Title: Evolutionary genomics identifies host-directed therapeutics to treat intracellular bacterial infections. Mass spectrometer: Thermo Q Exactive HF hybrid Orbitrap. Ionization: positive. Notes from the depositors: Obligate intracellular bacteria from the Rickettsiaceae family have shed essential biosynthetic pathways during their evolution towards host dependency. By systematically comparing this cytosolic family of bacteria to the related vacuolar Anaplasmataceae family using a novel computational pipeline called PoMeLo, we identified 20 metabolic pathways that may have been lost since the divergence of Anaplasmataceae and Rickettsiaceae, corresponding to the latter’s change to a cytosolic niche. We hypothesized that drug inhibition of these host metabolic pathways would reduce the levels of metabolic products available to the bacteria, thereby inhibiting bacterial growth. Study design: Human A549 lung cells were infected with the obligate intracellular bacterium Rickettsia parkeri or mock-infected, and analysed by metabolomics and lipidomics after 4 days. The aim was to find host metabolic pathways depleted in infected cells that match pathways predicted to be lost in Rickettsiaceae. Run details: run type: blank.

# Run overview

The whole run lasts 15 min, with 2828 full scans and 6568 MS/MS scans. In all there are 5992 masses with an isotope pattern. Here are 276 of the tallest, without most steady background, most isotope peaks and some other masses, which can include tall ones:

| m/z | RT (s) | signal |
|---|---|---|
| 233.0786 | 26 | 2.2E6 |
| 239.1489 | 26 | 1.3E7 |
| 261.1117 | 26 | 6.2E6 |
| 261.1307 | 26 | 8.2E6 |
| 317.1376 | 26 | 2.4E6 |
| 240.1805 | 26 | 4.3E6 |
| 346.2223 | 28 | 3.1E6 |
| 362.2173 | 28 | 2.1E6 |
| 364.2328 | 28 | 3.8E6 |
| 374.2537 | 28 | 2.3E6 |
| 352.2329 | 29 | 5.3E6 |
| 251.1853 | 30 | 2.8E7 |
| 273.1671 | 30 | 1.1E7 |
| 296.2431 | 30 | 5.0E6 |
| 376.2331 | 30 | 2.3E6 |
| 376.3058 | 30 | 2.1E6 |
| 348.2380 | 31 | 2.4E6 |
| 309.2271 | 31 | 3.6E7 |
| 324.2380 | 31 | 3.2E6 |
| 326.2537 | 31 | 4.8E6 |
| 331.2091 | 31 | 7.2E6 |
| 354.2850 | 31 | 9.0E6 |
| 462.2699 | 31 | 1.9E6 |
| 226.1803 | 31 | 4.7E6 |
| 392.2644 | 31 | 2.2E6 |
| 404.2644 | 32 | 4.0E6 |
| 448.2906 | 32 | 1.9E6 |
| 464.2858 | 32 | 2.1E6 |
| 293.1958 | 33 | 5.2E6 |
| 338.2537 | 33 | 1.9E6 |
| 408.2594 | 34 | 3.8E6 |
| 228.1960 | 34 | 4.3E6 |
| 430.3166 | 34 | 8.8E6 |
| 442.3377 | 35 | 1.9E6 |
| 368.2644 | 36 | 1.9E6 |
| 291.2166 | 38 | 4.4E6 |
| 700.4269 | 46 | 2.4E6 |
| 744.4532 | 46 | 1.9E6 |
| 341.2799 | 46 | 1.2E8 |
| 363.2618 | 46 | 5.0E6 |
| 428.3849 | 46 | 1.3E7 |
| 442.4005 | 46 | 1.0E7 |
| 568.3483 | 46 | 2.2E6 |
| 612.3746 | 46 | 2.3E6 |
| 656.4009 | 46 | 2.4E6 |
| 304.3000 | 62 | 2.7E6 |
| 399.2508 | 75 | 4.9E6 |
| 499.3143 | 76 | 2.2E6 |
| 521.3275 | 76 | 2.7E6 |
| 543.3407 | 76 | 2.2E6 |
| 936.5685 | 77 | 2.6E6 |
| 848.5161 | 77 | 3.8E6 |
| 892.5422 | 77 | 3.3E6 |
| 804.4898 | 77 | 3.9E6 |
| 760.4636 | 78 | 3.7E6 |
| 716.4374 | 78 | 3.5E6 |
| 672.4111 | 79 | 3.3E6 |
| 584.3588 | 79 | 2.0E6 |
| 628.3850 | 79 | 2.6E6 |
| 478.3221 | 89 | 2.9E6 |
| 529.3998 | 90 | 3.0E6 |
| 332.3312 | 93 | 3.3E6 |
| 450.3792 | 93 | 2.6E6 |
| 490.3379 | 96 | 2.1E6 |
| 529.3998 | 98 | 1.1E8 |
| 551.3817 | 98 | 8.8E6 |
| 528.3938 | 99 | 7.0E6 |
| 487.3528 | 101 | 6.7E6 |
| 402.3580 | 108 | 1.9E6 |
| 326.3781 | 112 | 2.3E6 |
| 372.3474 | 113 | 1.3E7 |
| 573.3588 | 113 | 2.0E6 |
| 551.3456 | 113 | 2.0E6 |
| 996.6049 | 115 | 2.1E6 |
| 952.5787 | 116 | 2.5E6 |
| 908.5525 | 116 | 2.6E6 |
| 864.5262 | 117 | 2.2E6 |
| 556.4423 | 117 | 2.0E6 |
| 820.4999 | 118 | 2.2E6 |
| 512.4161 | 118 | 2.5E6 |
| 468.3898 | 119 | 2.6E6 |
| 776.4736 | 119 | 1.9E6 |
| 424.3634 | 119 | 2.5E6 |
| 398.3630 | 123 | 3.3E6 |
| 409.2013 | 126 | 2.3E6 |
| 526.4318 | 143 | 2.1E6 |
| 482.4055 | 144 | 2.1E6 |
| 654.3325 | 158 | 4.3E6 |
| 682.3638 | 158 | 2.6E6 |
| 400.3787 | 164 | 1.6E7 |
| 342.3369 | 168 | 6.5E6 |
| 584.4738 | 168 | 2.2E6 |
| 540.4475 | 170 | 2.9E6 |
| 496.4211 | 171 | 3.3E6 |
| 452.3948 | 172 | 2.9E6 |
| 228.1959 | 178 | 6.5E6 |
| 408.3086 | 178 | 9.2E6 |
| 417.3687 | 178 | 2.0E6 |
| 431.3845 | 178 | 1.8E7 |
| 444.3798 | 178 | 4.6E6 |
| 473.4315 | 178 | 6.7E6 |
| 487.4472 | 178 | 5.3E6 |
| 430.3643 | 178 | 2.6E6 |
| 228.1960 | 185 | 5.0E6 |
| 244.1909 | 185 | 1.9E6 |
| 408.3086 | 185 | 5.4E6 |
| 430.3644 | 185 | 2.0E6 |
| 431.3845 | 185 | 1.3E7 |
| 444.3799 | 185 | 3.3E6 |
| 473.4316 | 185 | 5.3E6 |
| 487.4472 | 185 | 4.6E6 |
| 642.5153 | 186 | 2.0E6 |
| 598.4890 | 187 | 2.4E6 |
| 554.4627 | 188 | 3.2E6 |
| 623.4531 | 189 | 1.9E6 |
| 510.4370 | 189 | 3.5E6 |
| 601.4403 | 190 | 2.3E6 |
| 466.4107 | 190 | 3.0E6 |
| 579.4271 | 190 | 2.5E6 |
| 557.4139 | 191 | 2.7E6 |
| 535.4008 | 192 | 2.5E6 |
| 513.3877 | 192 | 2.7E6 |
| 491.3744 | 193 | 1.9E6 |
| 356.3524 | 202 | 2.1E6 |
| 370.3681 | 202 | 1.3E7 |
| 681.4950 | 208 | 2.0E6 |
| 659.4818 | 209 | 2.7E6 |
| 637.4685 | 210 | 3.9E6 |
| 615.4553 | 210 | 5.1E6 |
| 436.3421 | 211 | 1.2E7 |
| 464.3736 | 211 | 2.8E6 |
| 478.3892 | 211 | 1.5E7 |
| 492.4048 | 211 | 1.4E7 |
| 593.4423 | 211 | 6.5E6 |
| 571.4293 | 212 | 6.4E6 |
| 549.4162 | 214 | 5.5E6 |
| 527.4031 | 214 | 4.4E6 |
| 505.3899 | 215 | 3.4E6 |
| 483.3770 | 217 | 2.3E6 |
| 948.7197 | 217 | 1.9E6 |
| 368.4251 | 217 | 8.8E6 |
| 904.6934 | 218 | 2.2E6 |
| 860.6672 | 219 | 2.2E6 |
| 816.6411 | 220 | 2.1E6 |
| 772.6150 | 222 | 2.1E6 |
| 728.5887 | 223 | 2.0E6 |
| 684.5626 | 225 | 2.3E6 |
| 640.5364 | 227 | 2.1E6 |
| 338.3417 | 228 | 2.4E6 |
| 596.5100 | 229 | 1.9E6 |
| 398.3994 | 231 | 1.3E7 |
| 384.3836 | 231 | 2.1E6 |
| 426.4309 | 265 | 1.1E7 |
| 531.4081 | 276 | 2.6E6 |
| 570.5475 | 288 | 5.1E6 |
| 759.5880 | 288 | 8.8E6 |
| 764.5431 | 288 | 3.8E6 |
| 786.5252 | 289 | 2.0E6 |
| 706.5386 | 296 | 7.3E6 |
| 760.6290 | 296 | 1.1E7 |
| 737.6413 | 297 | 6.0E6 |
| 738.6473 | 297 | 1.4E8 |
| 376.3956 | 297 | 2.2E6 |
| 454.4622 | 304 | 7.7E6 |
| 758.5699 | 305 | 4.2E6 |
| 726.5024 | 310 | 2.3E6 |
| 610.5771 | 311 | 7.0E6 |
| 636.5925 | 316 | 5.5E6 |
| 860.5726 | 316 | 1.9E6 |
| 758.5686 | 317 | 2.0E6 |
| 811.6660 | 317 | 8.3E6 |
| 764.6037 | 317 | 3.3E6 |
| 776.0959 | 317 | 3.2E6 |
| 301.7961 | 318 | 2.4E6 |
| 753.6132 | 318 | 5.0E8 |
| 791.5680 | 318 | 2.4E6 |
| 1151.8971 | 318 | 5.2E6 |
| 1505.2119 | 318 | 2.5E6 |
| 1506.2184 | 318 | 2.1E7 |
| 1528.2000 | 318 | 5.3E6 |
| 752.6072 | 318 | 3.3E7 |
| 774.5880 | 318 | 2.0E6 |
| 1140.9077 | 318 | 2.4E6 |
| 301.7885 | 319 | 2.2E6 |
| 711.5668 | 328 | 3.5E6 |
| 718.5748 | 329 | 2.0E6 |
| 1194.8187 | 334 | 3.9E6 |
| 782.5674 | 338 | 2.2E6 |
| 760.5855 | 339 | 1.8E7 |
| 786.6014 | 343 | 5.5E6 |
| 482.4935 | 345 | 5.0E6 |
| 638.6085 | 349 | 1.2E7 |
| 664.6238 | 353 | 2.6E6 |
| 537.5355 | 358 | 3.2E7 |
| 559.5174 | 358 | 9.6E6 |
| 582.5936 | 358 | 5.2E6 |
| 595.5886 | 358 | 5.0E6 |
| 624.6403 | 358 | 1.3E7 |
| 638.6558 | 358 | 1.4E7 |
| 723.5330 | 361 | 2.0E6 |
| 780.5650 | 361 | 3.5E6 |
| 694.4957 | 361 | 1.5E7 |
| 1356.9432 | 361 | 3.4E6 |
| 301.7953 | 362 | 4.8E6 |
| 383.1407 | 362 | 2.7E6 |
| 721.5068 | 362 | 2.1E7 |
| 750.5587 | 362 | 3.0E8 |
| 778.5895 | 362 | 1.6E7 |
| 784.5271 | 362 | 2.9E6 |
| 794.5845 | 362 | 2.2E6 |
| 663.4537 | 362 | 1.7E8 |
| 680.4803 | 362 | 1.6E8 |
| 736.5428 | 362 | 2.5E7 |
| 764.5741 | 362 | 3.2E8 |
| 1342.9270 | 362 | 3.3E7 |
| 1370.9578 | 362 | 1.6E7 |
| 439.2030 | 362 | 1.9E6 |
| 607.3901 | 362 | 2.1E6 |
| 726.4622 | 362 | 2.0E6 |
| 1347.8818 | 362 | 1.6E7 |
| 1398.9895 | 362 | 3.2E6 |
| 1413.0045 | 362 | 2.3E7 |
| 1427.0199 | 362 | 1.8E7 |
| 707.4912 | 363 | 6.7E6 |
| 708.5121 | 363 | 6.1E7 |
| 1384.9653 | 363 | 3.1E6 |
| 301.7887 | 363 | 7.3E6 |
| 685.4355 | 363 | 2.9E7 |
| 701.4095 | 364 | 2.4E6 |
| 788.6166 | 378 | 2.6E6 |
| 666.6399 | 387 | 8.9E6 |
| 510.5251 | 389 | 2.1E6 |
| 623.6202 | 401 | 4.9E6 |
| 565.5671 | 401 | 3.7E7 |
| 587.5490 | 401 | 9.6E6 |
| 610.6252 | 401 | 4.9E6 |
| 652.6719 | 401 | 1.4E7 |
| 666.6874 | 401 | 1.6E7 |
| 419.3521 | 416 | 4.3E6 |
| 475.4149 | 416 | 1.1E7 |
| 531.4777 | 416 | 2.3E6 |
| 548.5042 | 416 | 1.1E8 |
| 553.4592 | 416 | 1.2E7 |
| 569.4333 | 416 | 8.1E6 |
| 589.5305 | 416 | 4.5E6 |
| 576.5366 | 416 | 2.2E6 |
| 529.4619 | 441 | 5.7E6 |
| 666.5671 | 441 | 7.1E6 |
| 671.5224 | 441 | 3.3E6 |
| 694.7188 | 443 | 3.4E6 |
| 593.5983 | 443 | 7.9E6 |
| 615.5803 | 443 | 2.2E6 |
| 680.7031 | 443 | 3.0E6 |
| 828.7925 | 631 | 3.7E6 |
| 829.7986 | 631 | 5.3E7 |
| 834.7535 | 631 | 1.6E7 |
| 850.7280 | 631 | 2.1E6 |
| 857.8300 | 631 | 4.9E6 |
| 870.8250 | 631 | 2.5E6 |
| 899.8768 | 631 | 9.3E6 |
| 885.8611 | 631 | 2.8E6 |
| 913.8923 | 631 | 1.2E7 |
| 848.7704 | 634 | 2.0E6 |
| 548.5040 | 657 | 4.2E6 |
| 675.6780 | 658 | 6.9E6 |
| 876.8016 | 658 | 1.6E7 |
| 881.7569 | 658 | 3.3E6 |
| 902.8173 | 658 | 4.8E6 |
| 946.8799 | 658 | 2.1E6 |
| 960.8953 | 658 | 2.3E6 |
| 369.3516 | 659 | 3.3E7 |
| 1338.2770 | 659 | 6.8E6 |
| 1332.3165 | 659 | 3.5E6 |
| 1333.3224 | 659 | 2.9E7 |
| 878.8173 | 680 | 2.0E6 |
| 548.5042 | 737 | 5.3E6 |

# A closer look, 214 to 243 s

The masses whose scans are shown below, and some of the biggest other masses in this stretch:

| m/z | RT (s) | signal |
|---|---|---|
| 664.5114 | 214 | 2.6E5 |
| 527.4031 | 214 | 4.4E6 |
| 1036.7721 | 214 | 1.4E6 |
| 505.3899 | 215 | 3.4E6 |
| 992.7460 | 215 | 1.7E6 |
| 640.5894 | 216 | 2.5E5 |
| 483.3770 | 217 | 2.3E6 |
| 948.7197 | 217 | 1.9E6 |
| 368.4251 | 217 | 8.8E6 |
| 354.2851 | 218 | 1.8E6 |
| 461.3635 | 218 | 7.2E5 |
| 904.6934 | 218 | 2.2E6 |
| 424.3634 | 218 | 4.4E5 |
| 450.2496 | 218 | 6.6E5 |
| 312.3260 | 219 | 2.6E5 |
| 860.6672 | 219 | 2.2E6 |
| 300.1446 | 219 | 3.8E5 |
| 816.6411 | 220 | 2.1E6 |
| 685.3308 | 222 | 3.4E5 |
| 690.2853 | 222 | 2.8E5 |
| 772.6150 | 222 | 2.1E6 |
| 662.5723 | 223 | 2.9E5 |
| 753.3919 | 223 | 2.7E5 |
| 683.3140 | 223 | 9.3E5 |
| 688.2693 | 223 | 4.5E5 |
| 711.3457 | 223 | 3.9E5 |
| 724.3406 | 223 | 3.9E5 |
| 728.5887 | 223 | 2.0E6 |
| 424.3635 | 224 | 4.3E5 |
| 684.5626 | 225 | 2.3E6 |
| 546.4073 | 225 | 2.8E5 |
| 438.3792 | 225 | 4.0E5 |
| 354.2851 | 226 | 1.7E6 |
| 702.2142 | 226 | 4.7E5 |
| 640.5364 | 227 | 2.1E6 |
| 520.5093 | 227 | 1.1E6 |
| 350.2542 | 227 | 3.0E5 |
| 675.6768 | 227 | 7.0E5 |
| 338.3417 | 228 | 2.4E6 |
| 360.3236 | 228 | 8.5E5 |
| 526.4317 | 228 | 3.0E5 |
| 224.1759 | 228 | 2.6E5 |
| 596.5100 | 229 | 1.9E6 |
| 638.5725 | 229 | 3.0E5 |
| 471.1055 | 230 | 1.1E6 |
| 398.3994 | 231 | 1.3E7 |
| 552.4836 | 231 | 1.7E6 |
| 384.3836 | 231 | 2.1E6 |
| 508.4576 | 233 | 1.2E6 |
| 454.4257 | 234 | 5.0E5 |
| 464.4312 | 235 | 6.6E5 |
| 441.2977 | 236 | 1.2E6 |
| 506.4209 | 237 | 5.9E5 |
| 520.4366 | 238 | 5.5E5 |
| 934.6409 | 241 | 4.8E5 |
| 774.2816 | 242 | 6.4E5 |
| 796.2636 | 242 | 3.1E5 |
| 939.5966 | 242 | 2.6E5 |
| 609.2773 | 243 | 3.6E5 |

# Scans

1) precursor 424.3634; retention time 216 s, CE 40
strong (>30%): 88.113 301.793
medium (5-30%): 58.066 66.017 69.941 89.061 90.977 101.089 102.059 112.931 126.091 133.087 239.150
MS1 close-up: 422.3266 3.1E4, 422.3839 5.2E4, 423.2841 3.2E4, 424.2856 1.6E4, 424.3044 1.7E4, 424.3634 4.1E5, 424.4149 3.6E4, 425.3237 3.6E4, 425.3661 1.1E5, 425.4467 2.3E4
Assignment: Composition C22H50NO6+; not identified further. (p = 0.94).
Peak assignments:
  239.150 C10H23O6+

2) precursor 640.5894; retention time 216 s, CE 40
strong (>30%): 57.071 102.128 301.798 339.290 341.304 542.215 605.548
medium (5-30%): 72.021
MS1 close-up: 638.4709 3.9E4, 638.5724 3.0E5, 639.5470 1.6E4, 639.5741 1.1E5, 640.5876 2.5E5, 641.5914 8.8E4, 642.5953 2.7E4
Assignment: Ion formula probably C39H78NO5+.

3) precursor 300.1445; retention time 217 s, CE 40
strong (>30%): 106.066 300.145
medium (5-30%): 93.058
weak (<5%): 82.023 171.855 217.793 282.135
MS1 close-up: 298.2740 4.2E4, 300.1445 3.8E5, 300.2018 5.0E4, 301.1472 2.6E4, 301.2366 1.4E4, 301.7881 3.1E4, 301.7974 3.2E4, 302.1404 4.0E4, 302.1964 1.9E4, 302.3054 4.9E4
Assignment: Ion C14H22NO6+; neutral C14H21NO6, RDBE 5; structure open.
Peak assignments:
  300.145 precursor
  282.135 C14H20NO5+
  106.066 C7H8N+
  93.058 C6H7N+•

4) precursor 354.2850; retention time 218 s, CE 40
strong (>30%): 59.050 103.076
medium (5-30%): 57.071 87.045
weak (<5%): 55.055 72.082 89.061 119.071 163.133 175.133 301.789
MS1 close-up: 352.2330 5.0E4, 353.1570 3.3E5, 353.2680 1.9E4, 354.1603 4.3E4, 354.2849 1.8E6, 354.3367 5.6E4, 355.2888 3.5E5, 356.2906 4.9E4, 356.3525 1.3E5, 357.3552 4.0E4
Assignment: Ion C17H40NO6+, likely [M+NH4]+ of C17H36O6; structure open. (p = 0.95).
Candidates for C17H36O6 [M+NH4]+, with the chance of each:
  CCCCOCCOCCOCOCCOCCOCCCC: 0.38
  not listed: 0.62
Peak assignments:
  119.071 C5H11O3+
  103.076 C5H11O2+
  87.045 C4H7O2+
  59.050 C3H7O+
  57.071 C4H9+

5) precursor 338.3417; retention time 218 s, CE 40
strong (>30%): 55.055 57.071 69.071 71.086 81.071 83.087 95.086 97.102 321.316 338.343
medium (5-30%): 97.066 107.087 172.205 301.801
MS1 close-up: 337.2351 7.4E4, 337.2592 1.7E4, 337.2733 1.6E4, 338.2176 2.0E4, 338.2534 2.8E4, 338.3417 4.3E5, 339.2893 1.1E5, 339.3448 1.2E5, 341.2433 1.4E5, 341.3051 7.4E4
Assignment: Composition C22H44NO+; not identified further. (p = 1.00).
Peak assignments:
  338.343 precursor
  107.087 C8H11+
  97.102 C7H13+
  97.066 C6H9O+
  95.086 C7H11+
  83.087 C6H11+
  81.071 C6H9+
  71.086 C5H11+
  69.071 C5H9+
  57.071 C4H9+
  55.055 C4H7+

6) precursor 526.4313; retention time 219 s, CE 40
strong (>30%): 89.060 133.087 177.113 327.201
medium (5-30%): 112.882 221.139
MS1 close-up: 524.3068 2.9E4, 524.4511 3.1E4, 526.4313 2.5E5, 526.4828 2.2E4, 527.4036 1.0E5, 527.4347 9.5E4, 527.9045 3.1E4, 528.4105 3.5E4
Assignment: Ion C27H60NO8+, likely [M+NH4]+ of C27H56O8; structure open. (p = 0.98).
Candidates for C27H56O8 [M+NH4]+, with the chance of each:
  CCCCCCCCCCCCCOCCOCCOCCOCCOCCOCCOCCO: 0.19
  CCCCCCCCCCCC(C)OCCOCCOCCOCCOCCOCCOCCO (in silico): 0.10
  not listed: 0.71

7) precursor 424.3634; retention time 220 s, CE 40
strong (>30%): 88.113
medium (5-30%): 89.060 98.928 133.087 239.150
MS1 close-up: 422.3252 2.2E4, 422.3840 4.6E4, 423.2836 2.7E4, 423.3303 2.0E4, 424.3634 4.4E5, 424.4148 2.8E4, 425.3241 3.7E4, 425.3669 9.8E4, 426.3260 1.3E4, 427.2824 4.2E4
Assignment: Composition C22H50NO6+; not identified further. (p = 0.99).
Peak assignments:
  239.150 C10H23O6+

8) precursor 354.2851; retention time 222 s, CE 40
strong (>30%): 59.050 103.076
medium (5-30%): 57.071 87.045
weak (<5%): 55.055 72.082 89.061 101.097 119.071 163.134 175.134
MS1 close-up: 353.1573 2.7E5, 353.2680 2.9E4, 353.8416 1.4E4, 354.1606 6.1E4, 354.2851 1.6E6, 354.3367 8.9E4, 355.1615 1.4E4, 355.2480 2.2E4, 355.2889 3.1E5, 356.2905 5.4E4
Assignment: Ion C17H40NO6+, likely [M+NH4]+ of C17H36O6; structure open. (p = 0.95). Likely class: Organooxygen compounds.
Candidates for C17H36O6 [M+NH4]+, with the chance of each:
  CCCCOCCOCCOCOCCOCCOCCCC: 0.38
  not listed: 0.62
Peak assignments:
  175.134 C9H19O3+
  103.076 C5H11O2+
  87.045 C4H7O2+
  59.050 C3H7O+
  57.071 C4H9+

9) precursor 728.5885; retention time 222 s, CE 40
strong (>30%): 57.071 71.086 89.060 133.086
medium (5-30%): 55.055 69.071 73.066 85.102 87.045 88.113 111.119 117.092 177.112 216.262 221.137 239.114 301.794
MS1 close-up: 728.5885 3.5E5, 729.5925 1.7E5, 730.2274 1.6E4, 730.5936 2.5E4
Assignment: [M+NH4]+ of C38H78O11; a weak lead is CCCCCCCCCCCCCCCCCCOCCOCCOCCOCCOCCOCCOCCOCCOCCOCCO or something close to it. (p = 0.68). Likely class: Organooxygen compounds.
Peak assignments:
  239.114 C9H19O7+
  117.092 C6H13O2+
  87.045 C4H7O2+
  85.102 C6H13+
  73.066 C4H9O+
  71.086 C5H11+
  69.071 C5H9+
  57.071 C4H9+
  55.055 C4H7+

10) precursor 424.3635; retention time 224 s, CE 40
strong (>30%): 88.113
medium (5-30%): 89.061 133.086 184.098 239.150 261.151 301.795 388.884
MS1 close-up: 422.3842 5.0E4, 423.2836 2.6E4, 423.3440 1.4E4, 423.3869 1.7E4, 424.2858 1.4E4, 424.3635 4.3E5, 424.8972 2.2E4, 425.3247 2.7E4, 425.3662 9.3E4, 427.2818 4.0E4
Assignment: Composition C22H50NO6+; not identified further. (p = 0.94).
Peak assignments:
  239.150 C10H23O6+

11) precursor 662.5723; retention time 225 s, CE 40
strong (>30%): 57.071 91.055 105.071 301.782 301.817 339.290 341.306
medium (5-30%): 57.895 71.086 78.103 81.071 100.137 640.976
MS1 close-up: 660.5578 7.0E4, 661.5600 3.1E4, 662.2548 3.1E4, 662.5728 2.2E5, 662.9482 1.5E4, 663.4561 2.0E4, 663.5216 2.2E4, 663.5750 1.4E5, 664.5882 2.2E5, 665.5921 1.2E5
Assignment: Ion formula probably C41H76NO5+.

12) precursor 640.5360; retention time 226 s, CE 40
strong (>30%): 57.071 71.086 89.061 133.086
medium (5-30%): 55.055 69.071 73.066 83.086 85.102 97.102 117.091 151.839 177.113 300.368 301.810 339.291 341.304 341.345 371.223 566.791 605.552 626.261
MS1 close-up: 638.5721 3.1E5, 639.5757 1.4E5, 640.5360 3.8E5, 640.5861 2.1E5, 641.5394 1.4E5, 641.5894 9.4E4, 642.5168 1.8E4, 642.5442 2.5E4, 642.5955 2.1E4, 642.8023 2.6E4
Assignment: [M+NH4]+ of C34H70O9; a weak lead is CCCCCCCCCCCCCCCCCCOCCOCCOCCOCCOCCOCCOCCOCCO or something close to it. (p = 0.60).
Peak assignments:
  339.291 C21H39O3+
  117.091 C6H13O2+
  97.102 C7H13+
  85.102 C6H13+
  83.086 C6H11+
  73.066 C4H9O+
  71.086 C5H11+
  69.071 C5H9+
  57.071 C4H9+
  55.055 C4H7+

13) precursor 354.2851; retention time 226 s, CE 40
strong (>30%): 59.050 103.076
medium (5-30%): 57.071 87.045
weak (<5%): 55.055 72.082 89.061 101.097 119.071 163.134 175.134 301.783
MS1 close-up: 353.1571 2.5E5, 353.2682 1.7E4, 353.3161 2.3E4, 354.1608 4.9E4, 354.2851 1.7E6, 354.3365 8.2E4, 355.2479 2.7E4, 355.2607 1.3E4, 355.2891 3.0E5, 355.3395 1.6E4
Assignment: Ion C17H40NO6+, likely [M+NH4]+ of C17H36O6; structure open. (p = 0.95). Likely class: Organooxygen compounds.
Candidates for C17H36O6 [M+NH4]+, with the chance of each:
  CCCCOCCOCCOCOCCOCCOCCCC: 0.38
  not listed: 0.62
Peak assignments:
  103.076 C5H11O2+
  87.045 C4H7O2+
  59.050 C3H7O+
  57.071 C4H9+

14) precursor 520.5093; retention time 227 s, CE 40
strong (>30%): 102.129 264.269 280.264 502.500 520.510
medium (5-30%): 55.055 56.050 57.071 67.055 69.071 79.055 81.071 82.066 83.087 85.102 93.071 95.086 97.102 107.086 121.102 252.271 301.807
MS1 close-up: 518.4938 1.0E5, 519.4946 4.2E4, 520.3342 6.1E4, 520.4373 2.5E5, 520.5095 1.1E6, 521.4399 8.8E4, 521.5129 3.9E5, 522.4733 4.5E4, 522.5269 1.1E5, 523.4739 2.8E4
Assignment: Cer 18:1;O2/16:0, C34H67NO3, [M+H-H2O]+; ceramide by its class-specific fragments.
Peak assignments:
  520.510 precursor
  264.269 C18H34N+
  252.271 C17H34N+
  121.102 C9H13+
  107.086 C8H11+
  102.129 C6H16N+
  97.102 C7H13+
  95.086 C7H11+
  93.071 C7H9+
  85.102 C6H13+
  83.087 C6H11+
  82.066 C5H8N+
  81.071 C6H9+
  79.055 C6H7+
  69.071 C5H9+
  67.055 C5H7+
  57.071 C4H9+
  56.050 C3H6N+
  55.055 C4H7+

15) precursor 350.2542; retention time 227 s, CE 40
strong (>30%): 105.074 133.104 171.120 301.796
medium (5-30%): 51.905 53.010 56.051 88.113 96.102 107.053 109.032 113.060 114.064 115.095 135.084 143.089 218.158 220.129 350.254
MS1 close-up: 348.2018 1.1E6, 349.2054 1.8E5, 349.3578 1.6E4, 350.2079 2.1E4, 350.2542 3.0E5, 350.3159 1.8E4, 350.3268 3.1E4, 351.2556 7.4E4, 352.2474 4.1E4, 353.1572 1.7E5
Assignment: Low-mass fragments fit 113.060 C6H9O2+, 88.113 C5H14N+. No formula scored well. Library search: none.

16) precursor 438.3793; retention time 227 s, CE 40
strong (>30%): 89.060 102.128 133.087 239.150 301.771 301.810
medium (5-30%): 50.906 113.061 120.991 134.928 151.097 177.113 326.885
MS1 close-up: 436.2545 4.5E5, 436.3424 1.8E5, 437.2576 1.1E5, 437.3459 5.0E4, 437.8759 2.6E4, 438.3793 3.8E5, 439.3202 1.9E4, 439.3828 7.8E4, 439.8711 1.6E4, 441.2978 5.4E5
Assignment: Composition C23H52NO6+; not identified further. (p = 0.96).
Peak assignments:
  239.150 C10H23O6+
  151.097 C6H15O4+
  113.061 C6H9O2+

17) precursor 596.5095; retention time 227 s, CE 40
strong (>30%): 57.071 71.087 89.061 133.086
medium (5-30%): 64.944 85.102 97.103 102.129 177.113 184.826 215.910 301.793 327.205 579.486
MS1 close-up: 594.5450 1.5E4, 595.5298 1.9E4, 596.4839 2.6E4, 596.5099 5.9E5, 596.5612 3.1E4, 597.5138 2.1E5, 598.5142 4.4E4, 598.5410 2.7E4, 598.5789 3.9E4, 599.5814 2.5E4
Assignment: [M+NH4]+ of C32H66O8; a weak lead is CCCCCCCCCCCCCCCCCCOCCOCCOCCOCCOCCOCCOCCO or something close to it. (p = 0.56).
Peak assignments:
  579.486 C32H67O8+
  85.102 C6H13+
  71.087 C5H11+
  57.071 C4H9+

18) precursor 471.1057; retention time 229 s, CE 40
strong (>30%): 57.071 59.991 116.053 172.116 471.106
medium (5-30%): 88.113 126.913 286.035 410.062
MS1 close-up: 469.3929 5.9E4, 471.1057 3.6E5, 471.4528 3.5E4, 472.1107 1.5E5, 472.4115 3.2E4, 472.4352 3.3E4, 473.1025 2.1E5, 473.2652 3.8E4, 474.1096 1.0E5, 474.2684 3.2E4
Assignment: Reads as aluminium adduct ion (AlC17H25O12Na+). (p = 0.61)

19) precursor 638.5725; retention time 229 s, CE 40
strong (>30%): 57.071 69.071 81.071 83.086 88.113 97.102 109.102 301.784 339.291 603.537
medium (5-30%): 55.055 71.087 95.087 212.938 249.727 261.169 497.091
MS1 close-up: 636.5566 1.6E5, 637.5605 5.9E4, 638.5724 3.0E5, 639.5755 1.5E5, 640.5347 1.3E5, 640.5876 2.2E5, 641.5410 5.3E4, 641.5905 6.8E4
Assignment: Composition C39H76NO5+; not identified further. (p = 1.00). Likely class: Glycerolipids.
Peak assignments:
  603.537 C39H71O4+
  339.291 C21H39O3+
  109.102 C8H13+
  97.102 C7H13+
  95.087 C7H11+
  83.086 C6H11+
  81.071 C6H9+
  71.087 C5H11+
  69.071 C5H9+
  57.071 C4H9+
  55.055 C4H7+

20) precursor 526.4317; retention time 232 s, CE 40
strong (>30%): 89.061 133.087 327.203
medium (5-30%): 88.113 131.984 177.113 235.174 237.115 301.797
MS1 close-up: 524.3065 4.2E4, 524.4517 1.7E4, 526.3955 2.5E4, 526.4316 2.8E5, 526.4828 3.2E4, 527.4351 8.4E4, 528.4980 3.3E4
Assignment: Ion C27H60NO8+, likely [M+NH4]+ of C27H56O8; structure open. (p = 0.88). Likely class: Organooxygen compounds.
Candidates for C27H56O8 [M+NH4]+, with the chance of each:
  CCCCCCCCCCCCCOCCOCCOCCOCCOCCOCCOCCO: 0.26
  CCCCCCCCCCCC(C)OCCOCCOCCOCCOCCOCCOCCO (in silico): 0.06
  not listed: 0.68
Peak assignments:
  327.203 C14H31O8+

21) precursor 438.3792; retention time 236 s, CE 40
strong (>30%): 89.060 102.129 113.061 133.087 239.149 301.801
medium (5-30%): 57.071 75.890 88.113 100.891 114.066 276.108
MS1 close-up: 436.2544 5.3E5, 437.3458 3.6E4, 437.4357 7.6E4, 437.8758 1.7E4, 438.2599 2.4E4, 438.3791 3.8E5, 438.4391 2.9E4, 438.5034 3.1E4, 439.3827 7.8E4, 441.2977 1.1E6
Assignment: Ion formula probably C23H52NO6+. (p = 0.75).
Peak assignments:
  113.061 C6H9O2+
  57.071 C4H9+

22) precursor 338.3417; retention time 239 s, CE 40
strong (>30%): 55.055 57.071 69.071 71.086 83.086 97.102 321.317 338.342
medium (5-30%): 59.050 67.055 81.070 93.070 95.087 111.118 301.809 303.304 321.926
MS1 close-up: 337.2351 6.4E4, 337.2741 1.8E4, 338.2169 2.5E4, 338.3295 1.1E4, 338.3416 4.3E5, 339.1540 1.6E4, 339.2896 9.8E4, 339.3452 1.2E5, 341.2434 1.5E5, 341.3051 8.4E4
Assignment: Composition C22H44NO+; not identified further. (p = 1.00).
Peak assignments:
  338.342 precursor
  321.317 C22H41O+
  111.118 C8H15+
  97.102 C7H13+
  95.087 C7H11+
  93.070 C7H9+
  83.086 C6H11+
  81.070 C6H9+
  71.086 C5H11+
  69.071 C5H9+
  67.055 C5H7+
  59.050 C3H7O+
  57.071 C4H9+
  55.055 C4H7+

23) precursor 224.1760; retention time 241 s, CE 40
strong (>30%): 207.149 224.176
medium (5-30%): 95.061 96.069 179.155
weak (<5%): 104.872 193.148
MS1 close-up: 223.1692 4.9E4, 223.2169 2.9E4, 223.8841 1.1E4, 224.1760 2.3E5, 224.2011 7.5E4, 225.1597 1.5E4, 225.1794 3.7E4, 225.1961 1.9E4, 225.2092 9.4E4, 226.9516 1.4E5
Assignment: Composition C12H22N3O+; not identified further.

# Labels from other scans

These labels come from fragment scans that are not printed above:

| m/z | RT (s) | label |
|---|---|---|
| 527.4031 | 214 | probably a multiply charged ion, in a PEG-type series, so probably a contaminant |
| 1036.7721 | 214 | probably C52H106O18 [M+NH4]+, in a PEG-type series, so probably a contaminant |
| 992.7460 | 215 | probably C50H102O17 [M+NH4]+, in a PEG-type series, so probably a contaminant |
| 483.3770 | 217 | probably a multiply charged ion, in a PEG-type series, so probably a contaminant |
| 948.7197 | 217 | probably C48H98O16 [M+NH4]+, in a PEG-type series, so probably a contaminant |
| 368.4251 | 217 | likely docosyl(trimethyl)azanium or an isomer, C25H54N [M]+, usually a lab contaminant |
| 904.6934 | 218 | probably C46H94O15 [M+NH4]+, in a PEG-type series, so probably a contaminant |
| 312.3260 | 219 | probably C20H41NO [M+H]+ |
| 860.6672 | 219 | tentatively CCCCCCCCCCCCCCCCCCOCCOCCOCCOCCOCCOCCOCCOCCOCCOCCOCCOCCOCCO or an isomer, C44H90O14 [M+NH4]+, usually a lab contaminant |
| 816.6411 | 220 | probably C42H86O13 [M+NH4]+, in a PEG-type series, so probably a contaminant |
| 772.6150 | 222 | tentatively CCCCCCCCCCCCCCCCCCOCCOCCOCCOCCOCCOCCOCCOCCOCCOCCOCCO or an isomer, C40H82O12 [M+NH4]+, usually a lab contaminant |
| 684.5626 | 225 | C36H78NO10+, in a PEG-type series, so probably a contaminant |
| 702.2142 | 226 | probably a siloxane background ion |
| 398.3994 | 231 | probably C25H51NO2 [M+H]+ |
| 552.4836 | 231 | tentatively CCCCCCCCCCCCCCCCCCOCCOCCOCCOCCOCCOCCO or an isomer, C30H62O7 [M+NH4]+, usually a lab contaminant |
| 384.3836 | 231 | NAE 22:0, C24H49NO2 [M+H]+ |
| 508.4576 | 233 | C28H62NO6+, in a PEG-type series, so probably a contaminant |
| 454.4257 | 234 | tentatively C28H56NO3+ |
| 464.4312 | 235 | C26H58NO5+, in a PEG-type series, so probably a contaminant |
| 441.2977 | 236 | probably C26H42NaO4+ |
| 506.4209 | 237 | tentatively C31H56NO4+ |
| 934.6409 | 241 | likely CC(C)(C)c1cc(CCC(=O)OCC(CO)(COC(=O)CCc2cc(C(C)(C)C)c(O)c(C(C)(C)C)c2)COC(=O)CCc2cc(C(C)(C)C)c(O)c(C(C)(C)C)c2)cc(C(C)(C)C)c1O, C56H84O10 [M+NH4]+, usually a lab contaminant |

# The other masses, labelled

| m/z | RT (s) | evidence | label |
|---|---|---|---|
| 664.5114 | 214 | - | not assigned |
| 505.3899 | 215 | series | likely an ethoxylated polymer, in a series 44.026 Da apart in neutral mass |
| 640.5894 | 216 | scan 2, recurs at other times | tentatively C39H78NO5+ (perhaps background, or a peak's tail) |
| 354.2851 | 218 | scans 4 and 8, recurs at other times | probably C17H36O6 [M+NH4]+ (perhaps background, or a peak's tail) |
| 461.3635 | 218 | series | likely an ethoxylated polymer, in a series 44.026 Da apart in neutral mass |
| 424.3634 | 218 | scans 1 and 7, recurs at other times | C22H50NO6+ (perhaps background, or a peak's tail) |
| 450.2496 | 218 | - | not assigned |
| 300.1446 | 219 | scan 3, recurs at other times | C14H22NO6+ (perhaps background, or a peak's tail) |
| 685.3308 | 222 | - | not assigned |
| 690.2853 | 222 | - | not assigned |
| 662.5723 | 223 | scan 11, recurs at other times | tentatively C41H76NO5+ (perhaps background, or a peak's tail) |
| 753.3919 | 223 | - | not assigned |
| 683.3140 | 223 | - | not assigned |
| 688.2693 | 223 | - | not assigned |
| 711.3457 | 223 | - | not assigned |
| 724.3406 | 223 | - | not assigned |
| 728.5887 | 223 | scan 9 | tentatively CCCCCCCCCCCCCCCCCCOCCOCCOCCOCCOCCOCCOCCOCCOCCOCCO or an isomer, C38H78O11 [M+NH4]+, usually a lab contaminant |
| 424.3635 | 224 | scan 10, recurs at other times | C22H50NO6+ (perhaps background, or a peak's tail) |
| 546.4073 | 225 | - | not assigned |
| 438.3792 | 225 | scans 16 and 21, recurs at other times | C23H52NO6+ (perhaps background, or a peak's tail) |
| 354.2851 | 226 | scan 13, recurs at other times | probably C17H36O6 [M+NH4]+ (perhaps background, or a peak's tail) |
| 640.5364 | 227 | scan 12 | tentatively CCCCCCCCCCCCCCCCCCOCCOCCOCCOCCOCCOCCOCCOCCO or an isomer, C34H70O9 [M+NH4]+, usually a lab contaminant |
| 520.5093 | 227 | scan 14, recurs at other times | Cer 18:1;O2/16:0, C34H67NO3 [M+H-H2O]+ (perhaps background, or a peak's tail) |
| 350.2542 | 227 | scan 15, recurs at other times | not assigned (perhaps background, or a peak's tail) |
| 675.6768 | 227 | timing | probably [2M+H]+ of the molecule that gives 338.3417 (C22H43NO) |
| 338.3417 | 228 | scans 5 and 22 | C22H44NO+, which with 360.3236 and 675.6768 fits [M+H]+ of C22H43NO |
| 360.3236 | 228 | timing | probably [M+Na]+ of the molecule that gives 338.3417 (C22H43NO) |
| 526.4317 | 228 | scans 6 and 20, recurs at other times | probably C27H56O8 [M+NH4]+ (perhaps background, or a peak's tail) |
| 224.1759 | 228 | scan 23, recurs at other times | probably C12H22N3O+ (perhaps background, or a peak's tail) |
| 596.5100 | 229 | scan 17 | tentatively CCCCCCCCCCCCCCCCCCOCCOCCOCCOCCOCCOCCOCCO or an isomer, C32H66O8 [M+NH4]+, usually a lab contaminant |
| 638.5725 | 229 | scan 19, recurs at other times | C39H76NO5+ (perhaps background, or a peak's tail) |
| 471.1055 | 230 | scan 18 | probably an aluminium adduct ion |
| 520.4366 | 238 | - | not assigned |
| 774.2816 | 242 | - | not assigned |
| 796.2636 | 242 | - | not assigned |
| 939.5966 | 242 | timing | probably [M+Na]+ of the molecule that gives 934.6409 (C56H84O10), usually a lab contaminant |
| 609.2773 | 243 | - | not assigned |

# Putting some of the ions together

- At 228 s, 3 masses probably come from one molecule, C22H43NO: 338.3417 [M+H]+, 360.3236 [M+Na]+ and 675.6768 [2M+H]+.
- At 241 s, 2 masses probably come from one molecule, likely CC(C)(C)c1cc(CCC(=O)OCC(CO)(COC(=O)CCc2cc(C(C)(C)C)c(O)c(C(C)(C)C)c2)COC(=O)CCc2cc(C(C)(C)C)c(O)c(C(C)(C)C)c2)cc(C(C)(C)C)c1O (C56H84O10), usually a lab contaminant: 934.6409 [M+NH4]+ and 939.5966 [M+Na]+.